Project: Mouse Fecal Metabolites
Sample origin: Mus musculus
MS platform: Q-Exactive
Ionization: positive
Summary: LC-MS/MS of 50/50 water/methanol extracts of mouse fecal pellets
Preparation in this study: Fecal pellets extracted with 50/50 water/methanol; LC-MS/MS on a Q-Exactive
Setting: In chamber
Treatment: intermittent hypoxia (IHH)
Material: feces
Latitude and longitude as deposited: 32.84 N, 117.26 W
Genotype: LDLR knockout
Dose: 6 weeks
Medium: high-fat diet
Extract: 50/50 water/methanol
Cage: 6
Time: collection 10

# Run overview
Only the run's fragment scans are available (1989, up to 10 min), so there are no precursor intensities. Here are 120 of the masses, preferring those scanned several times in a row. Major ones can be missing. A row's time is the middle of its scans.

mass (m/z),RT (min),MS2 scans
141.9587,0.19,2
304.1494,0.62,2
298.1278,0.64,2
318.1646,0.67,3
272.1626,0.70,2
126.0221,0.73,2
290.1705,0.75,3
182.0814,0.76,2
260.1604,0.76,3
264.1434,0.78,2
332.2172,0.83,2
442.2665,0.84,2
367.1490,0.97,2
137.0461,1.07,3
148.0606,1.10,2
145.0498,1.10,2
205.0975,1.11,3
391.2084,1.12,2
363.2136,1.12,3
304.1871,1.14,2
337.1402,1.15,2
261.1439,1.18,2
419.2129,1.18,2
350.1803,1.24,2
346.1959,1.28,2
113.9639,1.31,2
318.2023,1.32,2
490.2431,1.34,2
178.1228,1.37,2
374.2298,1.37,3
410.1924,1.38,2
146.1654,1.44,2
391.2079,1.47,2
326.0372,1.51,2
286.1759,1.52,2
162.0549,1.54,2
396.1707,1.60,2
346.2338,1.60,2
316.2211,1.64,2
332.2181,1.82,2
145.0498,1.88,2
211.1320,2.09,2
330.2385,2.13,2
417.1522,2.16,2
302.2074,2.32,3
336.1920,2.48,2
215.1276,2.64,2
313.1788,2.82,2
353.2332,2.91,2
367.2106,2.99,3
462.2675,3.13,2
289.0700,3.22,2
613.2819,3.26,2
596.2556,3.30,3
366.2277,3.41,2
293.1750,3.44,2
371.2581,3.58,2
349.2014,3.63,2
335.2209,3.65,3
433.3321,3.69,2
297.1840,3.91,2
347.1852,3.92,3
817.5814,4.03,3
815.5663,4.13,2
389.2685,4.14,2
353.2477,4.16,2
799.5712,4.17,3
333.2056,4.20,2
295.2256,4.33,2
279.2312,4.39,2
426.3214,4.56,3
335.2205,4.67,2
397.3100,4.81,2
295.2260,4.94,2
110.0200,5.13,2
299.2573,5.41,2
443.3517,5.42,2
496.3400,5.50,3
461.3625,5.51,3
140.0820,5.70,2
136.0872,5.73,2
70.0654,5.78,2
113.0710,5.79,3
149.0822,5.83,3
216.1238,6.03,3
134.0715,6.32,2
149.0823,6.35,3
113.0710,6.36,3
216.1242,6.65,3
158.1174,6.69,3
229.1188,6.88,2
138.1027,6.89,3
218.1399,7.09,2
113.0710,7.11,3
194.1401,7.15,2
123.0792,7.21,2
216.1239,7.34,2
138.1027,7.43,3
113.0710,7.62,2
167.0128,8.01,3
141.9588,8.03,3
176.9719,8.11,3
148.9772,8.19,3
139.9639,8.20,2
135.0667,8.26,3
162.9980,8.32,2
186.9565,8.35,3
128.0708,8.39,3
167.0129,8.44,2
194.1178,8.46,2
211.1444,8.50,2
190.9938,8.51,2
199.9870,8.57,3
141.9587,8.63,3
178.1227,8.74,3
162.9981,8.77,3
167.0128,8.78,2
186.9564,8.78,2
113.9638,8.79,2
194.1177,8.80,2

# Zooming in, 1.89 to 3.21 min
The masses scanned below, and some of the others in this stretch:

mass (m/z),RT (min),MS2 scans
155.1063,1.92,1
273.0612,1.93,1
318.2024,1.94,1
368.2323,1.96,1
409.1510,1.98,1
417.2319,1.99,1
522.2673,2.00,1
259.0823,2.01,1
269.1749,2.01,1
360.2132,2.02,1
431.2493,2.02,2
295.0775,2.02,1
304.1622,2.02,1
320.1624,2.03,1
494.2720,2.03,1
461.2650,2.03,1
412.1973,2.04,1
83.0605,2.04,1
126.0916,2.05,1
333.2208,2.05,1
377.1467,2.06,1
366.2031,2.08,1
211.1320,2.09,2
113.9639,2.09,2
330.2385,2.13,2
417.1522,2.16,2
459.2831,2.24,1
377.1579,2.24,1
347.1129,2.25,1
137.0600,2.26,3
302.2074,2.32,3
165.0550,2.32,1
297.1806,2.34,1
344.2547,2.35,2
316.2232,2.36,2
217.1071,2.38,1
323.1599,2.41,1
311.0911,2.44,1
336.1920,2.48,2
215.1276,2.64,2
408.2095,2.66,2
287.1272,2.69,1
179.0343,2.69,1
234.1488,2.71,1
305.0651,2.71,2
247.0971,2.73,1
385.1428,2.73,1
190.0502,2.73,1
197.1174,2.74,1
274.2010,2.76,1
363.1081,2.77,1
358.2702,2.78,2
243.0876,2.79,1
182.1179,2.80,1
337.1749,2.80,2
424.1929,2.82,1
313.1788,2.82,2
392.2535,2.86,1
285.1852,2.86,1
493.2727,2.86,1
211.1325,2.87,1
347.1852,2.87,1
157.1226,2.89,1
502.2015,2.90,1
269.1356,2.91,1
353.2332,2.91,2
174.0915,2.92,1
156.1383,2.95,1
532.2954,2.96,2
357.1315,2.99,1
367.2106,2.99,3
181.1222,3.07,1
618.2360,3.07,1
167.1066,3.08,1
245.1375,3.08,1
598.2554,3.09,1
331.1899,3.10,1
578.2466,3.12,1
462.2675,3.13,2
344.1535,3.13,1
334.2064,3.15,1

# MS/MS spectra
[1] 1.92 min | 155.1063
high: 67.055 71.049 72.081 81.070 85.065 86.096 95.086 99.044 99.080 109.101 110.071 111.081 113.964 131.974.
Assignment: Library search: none. No confident formula. Neutral losses: CH2O2 to 109.101, C4H8 to 99.044, C2H4O2 to 95.086. Low-mass fragments fit 109.101 C8H13+, 95.086 C7H11+, 86.096 C5H12N+, 81.070 C6H9+, 67.055 C5H7+. Possible markers: 86.096 (leucine or isoleucine immonium).

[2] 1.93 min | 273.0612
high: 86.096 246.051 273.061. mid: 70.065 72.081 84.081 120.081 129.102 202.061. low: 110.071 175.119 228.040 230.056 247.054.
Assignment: Likely formula C12H8N4O4 ([M+H]+, ion C12H9N4O4+).

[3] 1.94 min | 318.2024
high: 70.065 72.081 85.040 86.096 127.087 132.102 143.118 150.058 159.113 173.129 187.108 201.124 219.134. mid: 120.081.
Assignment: Likely formula C14H27N3O5 ([M+H]+, ion C14H28N3O5+).
Ranked candidates for C14H27N3O5 [M+H]+:
  Ser-Val-Ile, CCC(C)C(NC(=O)C(NC(=O)C(N)CO)C(C)C)C(=O)O (20%)
  Ser-Val-Leu, CC(C)CC(NC(=O)C(NC(=O)C(N)CO)C(C)C)C(=O)O (15%)
  Ser-Leu-Val, CC(C)CC(NC(=O)C(N)CO)C(=O)NC(C(=O)O)C(C)C (7%)
  not listed (58%)
Annotated peaks:
  70.065: C4H8N+
  72.081: C4H10N+
  85.040: C3H5N2O+
  86.096: C5H12N+
  120.081: C8H10N+
  127.087: C6H11N2O+
  132.102: C6H14NO2+
  143.118: C7H15N2O+
  159.113: C7H15N2O2+
  173.129: C8H17N2O2+
  187.108: C8H15N2O3+
  201.124: C9H17N2O3+
  219.134: C9H19N2O4+

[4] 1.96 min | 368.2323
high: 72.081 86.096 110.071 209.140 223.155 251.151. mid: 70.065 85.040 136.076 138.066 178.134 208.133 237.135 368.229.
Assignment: [M+H]+ of C17H29N5O4; a weak lead is CC(C)CC(N)C(=O)NC(Cc1cnc[nH]1)C(=O)NC(C(=O)O)C(C)C or something close to it.
Annotated peaks:
  70.065: C4H8N+
  72.081: C4H10N+
  85.040: C3H5N2O+
  86.096: C5H12N+
  110.071: C5H8N3+
  136.076: C8H10NO+
  138.066: C6H8N3O+
  178.134: C10H16N3+
  208.133: C12H18NO2+
  209.140: C10H17N4O+
  223.155: C11H19N4O+
  237.135: C11H17N4O2+
  251.151: C12H19N4O2+
  368.229: precursor

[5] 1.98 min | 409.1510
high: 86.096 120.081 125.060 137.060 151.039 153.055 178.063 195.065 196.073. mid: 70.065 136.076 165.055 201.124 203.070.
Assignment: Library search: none. Tentative formulas, best first: C21H21N4O5+, score 0.09. Low-mass fragments fit 120.081 C8H10N+, 86.096 C5H12N+, 70.065 C4H8N+. Possible markers: 120.081 (phenylalanine immonium), 86.096 (leucine or isoleucine immonium), 70.065 (proline immonium).

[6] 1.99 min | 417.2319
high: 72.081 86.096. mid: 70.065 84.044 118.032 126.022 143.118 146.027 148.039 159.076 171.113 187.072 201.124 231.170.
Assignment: Likely formula C18H32N4O7 ([M+H]+, ion C18H33N4O7+). This scan alone may not settle the call.
Annotated peaks:
  70.065: C4H8N+
  72.081: C4H10N+
  84.044: C4H6NO+
  86.096: C5H12N+
  143.118: C7H15N2O+
  148.039: C8H6NO2+
  159.076: C6H11N2O3+
  171.113: C8H15N2O2+
  187.072: C7H11N2O4+
  201.124: C9H17N2O3+
  231.170: C11H23N2O3+

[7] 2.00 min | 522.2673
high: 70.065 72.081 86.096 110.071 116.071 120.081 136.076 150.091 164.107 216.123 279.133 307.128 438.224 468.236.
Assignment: Tentative composition C27H40NO9+. The call may need more than this one scan.
Annotated peaks:
  150.091: C9H12NO+
  164.107: C10H14NO+
  216.123: C10H18NO4+
  438.224: C23H34O8+•

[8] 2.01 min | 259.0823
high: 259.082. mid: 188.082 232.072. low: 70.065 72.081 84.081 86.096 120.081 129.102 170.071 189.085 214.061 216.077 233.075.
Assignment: Likely formula C12H10N4O3 ([M+H]+, ion C12H11N4O3+).
Ranked candidates for C12H10N4O3 [M+H]+:
  11-hydroxylumichrome, Cc1cc2nc3[nH]c(=O)[nH]c(=O)c3nc2cc1CO (17%)
  8-methoxy-7-methyl-1H-benzo[g]pteridine-2,4-dione, COc1cc2nc3[nH]c(=O)[nH]c(=O)c3nc2cc1C (4%)
  8-(hydroxymethyl)-7-methyl-1H-benzo[g]pteridine-2,4-dione, Cc1cc2nc3c(=O)[nH]c(=O)nc-3[nH]c2cc1CO (in silico) (3%)
  not listed (76%)
Annotated peaks:
  170.071: C10H8N3+
  188.082: C10H10N3O+
  214.061: C11H8N3O2+
  216.077: C11H10N3O2+
  232.072: C11H10N3O3+
  259.082: precursor

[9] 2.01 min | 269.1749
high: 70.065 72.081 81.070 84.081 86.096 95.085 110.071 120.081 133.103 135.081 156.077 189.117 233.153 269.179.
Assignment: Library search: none. No confident formula. Neutral losses: 2 H2O to 233.153. Low-mass fragments fit 120.081 C8H10N+, 95.085 C7H11+, 86.096 C5H12N+, 84.081 C5H10N+, 81.070 C6H9+, 72.081 C4H10N+, 70.065 C4H8N+. Possible markers: 120.081 (phenylalanine immonium), 86.096 (leucine or isoleucine immonium), 84.081 (lysine or pipecolate immonium).

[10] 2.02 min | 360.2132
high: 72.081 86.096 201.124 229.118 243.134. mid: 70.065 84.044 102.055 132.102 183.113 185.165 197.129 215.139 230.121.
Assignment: Likely formula C16H29N3O6 ([M+H]+, ion C16H30N3O6+).
Ranked candidates for C16H29N3O6 [M+H]+:
  Val-Glu-Ile, CCC(C)C(NC(=O)C(CCC(=O)O)NC(=O)C(N)C(C)C)C(=O)O (7%)
  Glu-Val-Ile, CCC(C)C(NC(=O)C(NC(=O)C(N)CCC(=O)O)C(C)C)C(=O)O (3%)
  not listed (90%)
Annotated peaks:
  70.065: C4H8N+
  72.081: C4H10N+
  84.044: C4H6NO+
  86.096: C5H12N+
  102.055: C4H8NO2+
  132.102: C6H14NO2+
  183.113: C9H15N2O2+
  185.165: C10H21N2O+
  197.129: C10H17N2O2+
  201.124: C9H17N2O3+
  215.139: C10H19N2O3+
  229.118: C10H17N2O4+
  243.134: C11H19N2O4+

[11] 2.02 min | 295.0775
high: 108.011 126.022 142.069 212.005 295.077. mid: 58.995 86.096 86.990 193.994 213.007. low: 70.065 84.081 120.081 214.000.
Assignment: Likely formula C10H18N2O4S2 ([M+H]+, ion C10H19N2O4S2+).
Ranked candidates for C10H18N2O4S2 [M+H]+:
  CCC(C)C1=NC(C(=O)NCCS(=O)(=O)O)CS1 (48%)
  not listed (52%)
Annotated peaks:
  58.995: C2H3S+
  70.065: C4H8N+
  84.081: C5H10N+
  86.096: C5H12N+
  86.990: C3H3OS+
  108.011: C2H6NO2S+
  120.081: C8H10N+
  126.022: C2H8NO3S+
  142.069: C7H12NS+
  193.994: C5H8NO3S2+
  212.005: C5H10NO4S2+
  214.000: C8H8NO2S2+
  295.077: precursor

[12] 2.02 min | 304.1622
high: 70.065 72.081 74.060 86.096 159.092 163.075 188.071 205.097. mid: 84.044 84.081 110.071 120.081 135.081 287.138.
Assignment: [M+H]+ of C16H21N3O3; a weak lead is Val-trp, CC(C)C(N)C(=O)NC(Cc1c[nH]c2ccccc12)C(=O)O or something close to it.
Annotated peaks:
  70.065: C4H8N+
  72.081: C4H10N+
  74.060: C3H8NO+
  84.044: C4H6NO+
  84.081: C5H10N+
  86.096: C5H12N+
  110.071: C5H8N3+
  120.081: C8H10N+
  135.081: C9H11O+
  159.092: C10H11N2+
  163.075: C10H11O2+
  188.071: C11H10NO2+
  205.097: C11H13N2O2+
  287.138: C16H19N2O3+

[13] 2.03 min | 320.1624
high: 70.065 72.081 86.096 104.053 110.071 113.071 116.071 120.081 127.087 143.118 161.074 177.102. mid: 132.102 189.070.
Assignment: Tentative composition C13H26N3O4S+.
Ranked candidates for C13H25N3O4S [M+H]+:
  Gly-Met-Ile, CCC(C)C(NC(=O)C(CCSC)NC(=O)CN)C(=O)O (12%)
  not listed (88%)
Annotated peaks:
  70.065: C4H8N+
  72.081: C4H10N+
  86.096: C5H12N+
  104.053: C4H10NS+
  110.071: C5H8N3+
  113.071: C5H9N2O+
  116.071: C5H10NO2+
  120.081: C8H10N+
  127.087: C6H11N2O+
  132.102: C6H14NO2+
  143.118: C7H15N2O+
  161.074: C6H13N2OS+
  177.102: C10H13N2O+
  189.070: C7H13N2O2S+

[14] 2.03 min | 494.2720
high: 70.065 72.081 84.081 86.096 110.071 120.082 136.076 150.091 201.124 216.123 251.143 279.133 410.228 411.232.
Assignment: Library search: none. No confident formula. Low-mass fragments fit 86.096 C5H12N+, 84.081 C5H10N+, 72.081 C4H10N+, 70.065 C4H8N+. Possible markers: 86.096 (leucine or isoleucine immonium), 84.081 (lysine or pipecolate immonium), 70.065 (proline immonium).

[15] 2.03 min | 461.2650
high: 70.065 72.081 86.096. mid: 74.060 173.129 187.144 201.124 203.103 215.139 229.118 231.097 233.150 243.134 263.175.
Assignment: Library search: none. Tentative formulas, best first: C25H37N2O6+, score 0.24. Low-mass fragments fit 86.096 C5H12N+, 74.060 C3H8NO+, 72.081 C4H10N+, 70.065 C4H8N+. Possible markers: 86.096 (leucine or isoleucine immonium), 70.065 (proline immonium).

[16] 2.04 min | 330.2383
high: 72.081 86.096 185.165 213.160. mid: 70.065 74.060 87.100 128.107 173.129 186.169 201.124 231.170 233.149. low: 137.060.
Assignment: Likely formula C16H31N3O4 ([M+H]+, ion C16H32N3O4+).
Ranked candidates for C16H31N3O4 [M+H]+:
  Leu-Val-Val, CC(C)CC(N)C(=O)NC(C(=O)NC(C(=O)O)C(C)C)C(C)C (11%)
  Ile-Val-Val, CCC(C)C(N)C(=O)NC(C(=O)NC(C(=O)O)C(C)C)C(C)C (5%)
  Val-Ile-Val, CCC(C)C(NC(=O)C(N)C(C)C)C(=O)NC(C(=O)O)C(C)C (5%)
  Val-Leu-Val, CC(C)CC(NC(=O)C(N)C(C)C)C(=O)NC(C(=O)O)C(C)C (3%)
  not listed (76%)
Annotated peaks:
  70.065: C4H8N+
  72.081: C4H10N+
  74.060: C3H8NO+
  86.096: C5H12N+
  128.107: C7H14NO+
  137.060: C8H9O2+
  173.129: C8H17N2O2+
  185.165: C10H21N2O+
  201.124: C9H17N2O3+
  213.160: C11H21N2O2+
  231.170: C11H23N2O3+
  233.149: C10H21N2O4+

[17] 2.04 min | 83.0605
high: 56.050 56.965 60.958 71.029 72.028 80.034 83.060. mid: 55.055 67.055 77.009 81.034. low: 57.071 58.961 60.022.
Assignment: Ion formula C4H7N2+; adduct and structure open. This scan alone may not settle the call. Much of the strong signal is not assigned to this ion.

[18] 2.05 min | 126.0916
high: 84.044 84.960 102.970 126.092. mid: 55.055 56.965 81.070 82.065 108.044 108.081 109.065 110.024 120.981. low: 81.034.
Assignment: Ion formula C7H12NO+; adduct and structure open. Much of the strong signal is not assigned to this ion.

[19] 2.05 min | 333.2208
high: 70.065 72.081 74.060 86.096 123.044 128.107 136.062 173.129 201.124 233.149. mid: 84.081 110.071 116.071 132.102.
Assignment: Likely formula C15H29N3O5 ([M+H]+, ion C15H30N3O5+). The selected precursor is its M+1 isotope peak.

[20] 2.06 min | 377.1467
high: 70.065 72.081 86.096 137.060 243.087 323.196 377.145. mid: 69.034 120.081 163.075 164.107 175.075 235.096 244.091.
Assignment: [M+H]+ of C17H20N4O6, probably Riboflavin, Cc1cc2nc3c(=O)[nH]c(=O)nc-3n(CC(O)C(O)C(O)CO)c2cc1C.
Ranked candidates for C17H20N4O6 [M+H]+:
  Riboflavin, Cc1cc2nc3c(=O)[nH]c(=O)nc-3n(CC(O)C(O)C(O)CO)c2cc1C (79%)
  Cc1cc2nc3[nH]c(=O)n(CC(O)C(O)C(O)CO)c(=O)c3nc2cc1C (4%)
  not listed (17%)
Annotated peaks:
  69.034: C4H5O+
  70.065: C4H8N+
  72.081: C4H10N+
  86.096: C5H12N+
  120.081: C8H10N+
  137.060: C8H9O2+
  163.075: C10H11O2+
  164.107: C10H14NO+
  175.075: C11H11O2+
  235.096: C13H15O4+
  377.145: precursor

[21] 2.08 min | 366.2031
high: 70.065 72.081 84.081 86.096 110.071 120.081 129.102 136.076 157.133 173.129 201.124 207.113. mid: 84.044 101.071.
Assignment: [M+H]+ of C18H27N3O5; a weak lead is Ala-Tyr-Ile, CCC(C)C(NC(=O)C(Cc1ccc(O)cc1)NC(=O)C(C)N)C(=O)O or something close to it.
Annotated peaks:
  70.065: C4H8N+
  72.081: C4H10N+
  84.044: C4H6NO+
  84.081: C5H10N+
  86.096: C5H12N+
  101.071: C4H9N2O+
  110.071: C5H8N3+
  120.081: C8H10N+
  129.102: C6H13N2O+
  136.076: C8H10NO+
  157.133: C8H17N2O+
  173.129: C8H17N2O2+
  201.124: C9H17N2O3+
  207.113: C11H15N2O2+

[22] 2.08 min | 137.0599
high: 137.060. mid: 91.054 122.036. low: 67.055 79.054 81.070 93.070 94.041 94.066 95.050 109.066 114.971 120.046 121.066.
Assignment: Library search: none. No confident formula. Neutral losses: CO to 109.066, C2H2O to 95.050, CO2 to 93.070, CH2O2 to 91.054. Low-mass fragments fit 109.066 C7H9O+, 95.050 C6H7O+, 93.070 C7H9+, 91.054 C7H7+, 81.070 C6H9+, 79.054 C6H7+, 67.055 C5H7+. Possible markers: 91.054 (benzyl or tropylium).

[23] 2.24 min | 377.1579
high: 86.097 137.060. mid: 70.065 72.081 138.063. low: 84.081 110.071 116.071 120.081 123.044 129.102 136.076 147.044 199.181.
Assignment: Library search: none. No confident formula. Low-mass fragments fit 86.097 C5H12N+, 72.081 C4H10N+, 70.065 C4H8N+. Possible markers: 86.097 (leucine or isoleucine immonium).

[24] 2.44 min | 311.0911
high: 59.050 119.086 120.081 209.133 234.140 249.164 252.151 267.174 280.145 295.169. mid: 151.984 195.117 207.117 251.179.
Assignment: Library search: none. No confident formula. Low-mass fragments fit 120.081 C8H10N+, 119.086 C9H11+, 59.050 C3H7O+. Possible markers: 120.081 (phenylalanine immonium).

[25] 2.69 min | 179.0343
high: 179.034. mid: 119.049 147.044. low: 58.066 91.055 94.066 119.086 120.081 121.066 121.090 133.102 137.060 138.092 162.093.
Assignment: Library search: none. No confident formula. Low-mass fragments fit 91.055 C7H7+. Possible markers: 91.055 (benzyl or tropylium).

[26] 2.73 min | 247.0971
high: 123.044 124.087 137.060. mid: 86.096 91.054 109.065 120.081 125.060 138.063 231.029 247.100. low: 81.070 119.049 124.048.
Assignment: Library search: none. No confident formula. Low-mass fragments fit 91.054 C7H7+, 86.096 C5H12N+.

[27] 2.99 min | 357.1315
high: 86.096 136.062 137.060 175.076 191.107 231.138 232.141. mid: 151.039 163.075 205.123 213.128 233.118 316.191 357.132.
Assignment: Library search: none. No confident formula. Low-mass fragments fit 86.096 C5H12N+. Possible markers: 86.096 (leucine or isoleucine immonium).

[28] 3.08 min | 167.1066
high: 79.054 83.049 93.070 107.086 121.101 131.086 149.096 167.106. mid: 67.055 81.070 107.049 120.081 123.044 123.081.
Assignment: Precursor ion composition C10H15O2+; no structure assigned.
Annotated peaks:
  67.055: C5H7+
  79.054: C6H7+
  81.070: C6H9+
  83.049: C5H7O+
  93.070: C7H9+
  107.049: C7H7O+
  107.086: C8H11+
  121.101: C9H13+
  123.044: C7H7O2+
  123.081: C8H11O+
  131.086: C10H11+
  149.096: C10H13O+
  167.106: precursor

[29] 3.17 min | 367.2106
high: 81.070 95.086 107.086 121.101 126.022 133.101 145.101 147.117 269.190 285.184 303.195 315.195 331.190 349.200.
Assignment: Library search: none. No confident formula. Neutral losses: H2O to 349.200, 2 H2O to 331.190, CH2O2 + H2O to 303.195. Low-mass fragments fit 147.117 C11H15+, 145.101 C11H13+, 133.101 C10H13+, 121.101 C9H13+, 107.086 C8H11+, 95.086 C7H11+, 81.070 C6H9+.

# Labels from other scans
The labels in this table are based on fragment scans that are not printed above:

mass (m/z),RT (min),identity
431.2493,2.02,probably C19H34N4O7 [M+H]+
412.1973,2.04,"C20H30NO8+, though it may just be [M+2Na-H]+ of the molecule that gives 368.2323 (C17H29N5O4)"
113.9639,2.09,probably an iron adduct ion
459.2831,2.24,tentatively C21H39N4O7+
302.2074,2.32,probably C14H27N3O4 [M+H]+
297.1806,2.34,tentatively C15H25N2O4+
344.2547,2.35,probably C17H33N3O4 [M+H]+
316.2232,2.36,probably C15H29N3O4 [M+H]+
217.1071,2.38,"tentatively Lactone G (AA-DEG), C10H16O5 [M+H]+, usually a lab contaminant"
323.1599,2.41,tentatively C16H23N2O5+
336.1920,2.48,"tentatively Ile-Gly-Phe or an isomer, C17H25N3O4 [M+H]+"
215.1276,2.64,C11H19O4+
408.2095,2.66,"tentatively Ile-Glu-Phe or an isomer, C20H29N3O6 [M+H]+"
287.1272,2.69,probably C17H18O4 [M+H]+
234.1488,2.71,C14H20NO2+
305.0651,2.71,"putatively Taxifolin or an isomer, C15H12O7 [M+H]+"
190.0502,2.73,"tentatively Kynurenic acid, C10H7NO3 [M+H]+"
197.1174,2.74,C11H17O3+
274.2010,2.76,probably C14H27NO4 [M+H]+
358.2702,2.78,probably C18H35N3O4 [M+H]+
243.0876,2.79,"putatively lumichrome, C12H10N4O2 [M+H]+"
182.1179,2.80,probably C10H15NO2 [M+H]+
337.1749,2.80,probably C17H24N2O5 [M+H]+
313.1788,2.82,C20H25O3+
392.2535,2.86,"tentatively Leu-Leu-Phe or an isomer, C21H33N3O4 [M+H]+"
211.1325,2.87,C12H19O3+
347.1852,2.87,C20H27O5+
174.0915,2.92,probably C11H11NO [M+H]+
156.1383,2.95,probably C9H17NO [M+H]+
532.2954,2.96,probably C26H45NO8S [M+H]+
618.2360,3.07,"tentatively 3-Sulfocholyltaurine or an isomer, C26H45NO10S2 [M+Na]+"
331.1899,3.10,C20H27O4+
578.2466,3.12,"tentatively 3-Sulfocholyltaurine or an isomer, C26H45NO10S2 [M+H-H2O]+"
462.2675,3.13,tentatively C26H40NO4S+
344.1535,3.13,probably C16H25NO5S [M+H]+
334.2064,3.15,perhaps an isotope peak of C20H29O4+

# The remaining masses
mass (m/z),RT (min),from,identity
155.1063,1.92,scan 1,unlabelled
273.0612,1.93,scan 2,probably C12H8N4O4 [M+H]+
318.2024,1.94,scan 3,probably C14H27N3O5 [M+H]+
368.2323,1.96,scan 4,"tentatively CC(C)CC(N)C(=O)NC(Cc1cnc[nH]1)C(=O)NC(C(=O)O)C(C)C or an isomer, C17H29N5O4 [M+H]+"
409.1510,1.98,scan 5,unlabelled
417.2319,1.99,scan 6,probably C18H32N4O7 [M+H]+
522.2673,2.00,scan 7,tentatively C27H40NO9+
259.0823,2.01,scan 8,probably C12H10N4O3 [M+H]+
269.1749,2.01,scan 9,unlabelled
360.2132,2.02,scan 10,probably C16H29N3O6 [M+H]+
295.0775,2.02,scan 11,probably C10H18N2O4S2 [M+H]+
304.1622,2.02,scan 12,"tentatively Val-trp or an isomer, C16H21N3O3 [M+H]+"
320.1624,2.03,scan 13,tentatively C13H26N3O4S+
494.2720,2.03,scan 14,unlabelled
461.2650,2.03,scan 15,unlabelled
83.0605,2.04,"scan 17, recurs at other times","probably C4H7N2+ (the spectrum may be mixed) (perhaps background, or a peak's tail)"
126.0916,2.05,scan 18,probably C7H12NO+ (the spectrum may be mixed)
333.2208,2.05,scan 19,perhaps an isotope peak of C15H30N3O5+
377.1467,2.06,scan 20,"likely Riboflavin, C17H20N4O6 [M+H]+"
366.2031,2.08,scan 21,"tentatively Ala-Tyr-Ile or an isomer, C18H27N3O5 [M+H]+"
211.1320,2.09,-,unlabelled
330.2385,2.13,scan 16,probably C16H31N3O4 [M+H]+
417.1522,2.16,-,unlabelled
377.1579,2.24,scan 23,unlabelled
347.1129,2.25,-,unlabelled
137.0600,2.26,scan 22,unlabelled
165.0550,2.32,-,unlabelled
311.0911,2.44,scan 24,unlabelled
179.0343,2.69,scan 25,unlabelled
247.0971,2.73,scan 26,unlabelled
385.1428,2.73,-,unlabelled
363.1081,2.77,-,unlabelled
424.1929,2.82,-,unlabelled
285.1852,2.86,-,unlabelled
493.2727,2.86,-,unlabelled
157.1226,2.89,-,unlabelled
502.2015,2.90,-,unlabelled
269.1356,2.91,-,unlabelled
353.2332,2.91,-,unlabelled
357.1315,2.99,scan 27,unlabelled
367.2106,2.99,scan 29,unlabelled
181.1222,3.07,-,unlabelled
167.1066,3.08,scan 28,C10H15O2+
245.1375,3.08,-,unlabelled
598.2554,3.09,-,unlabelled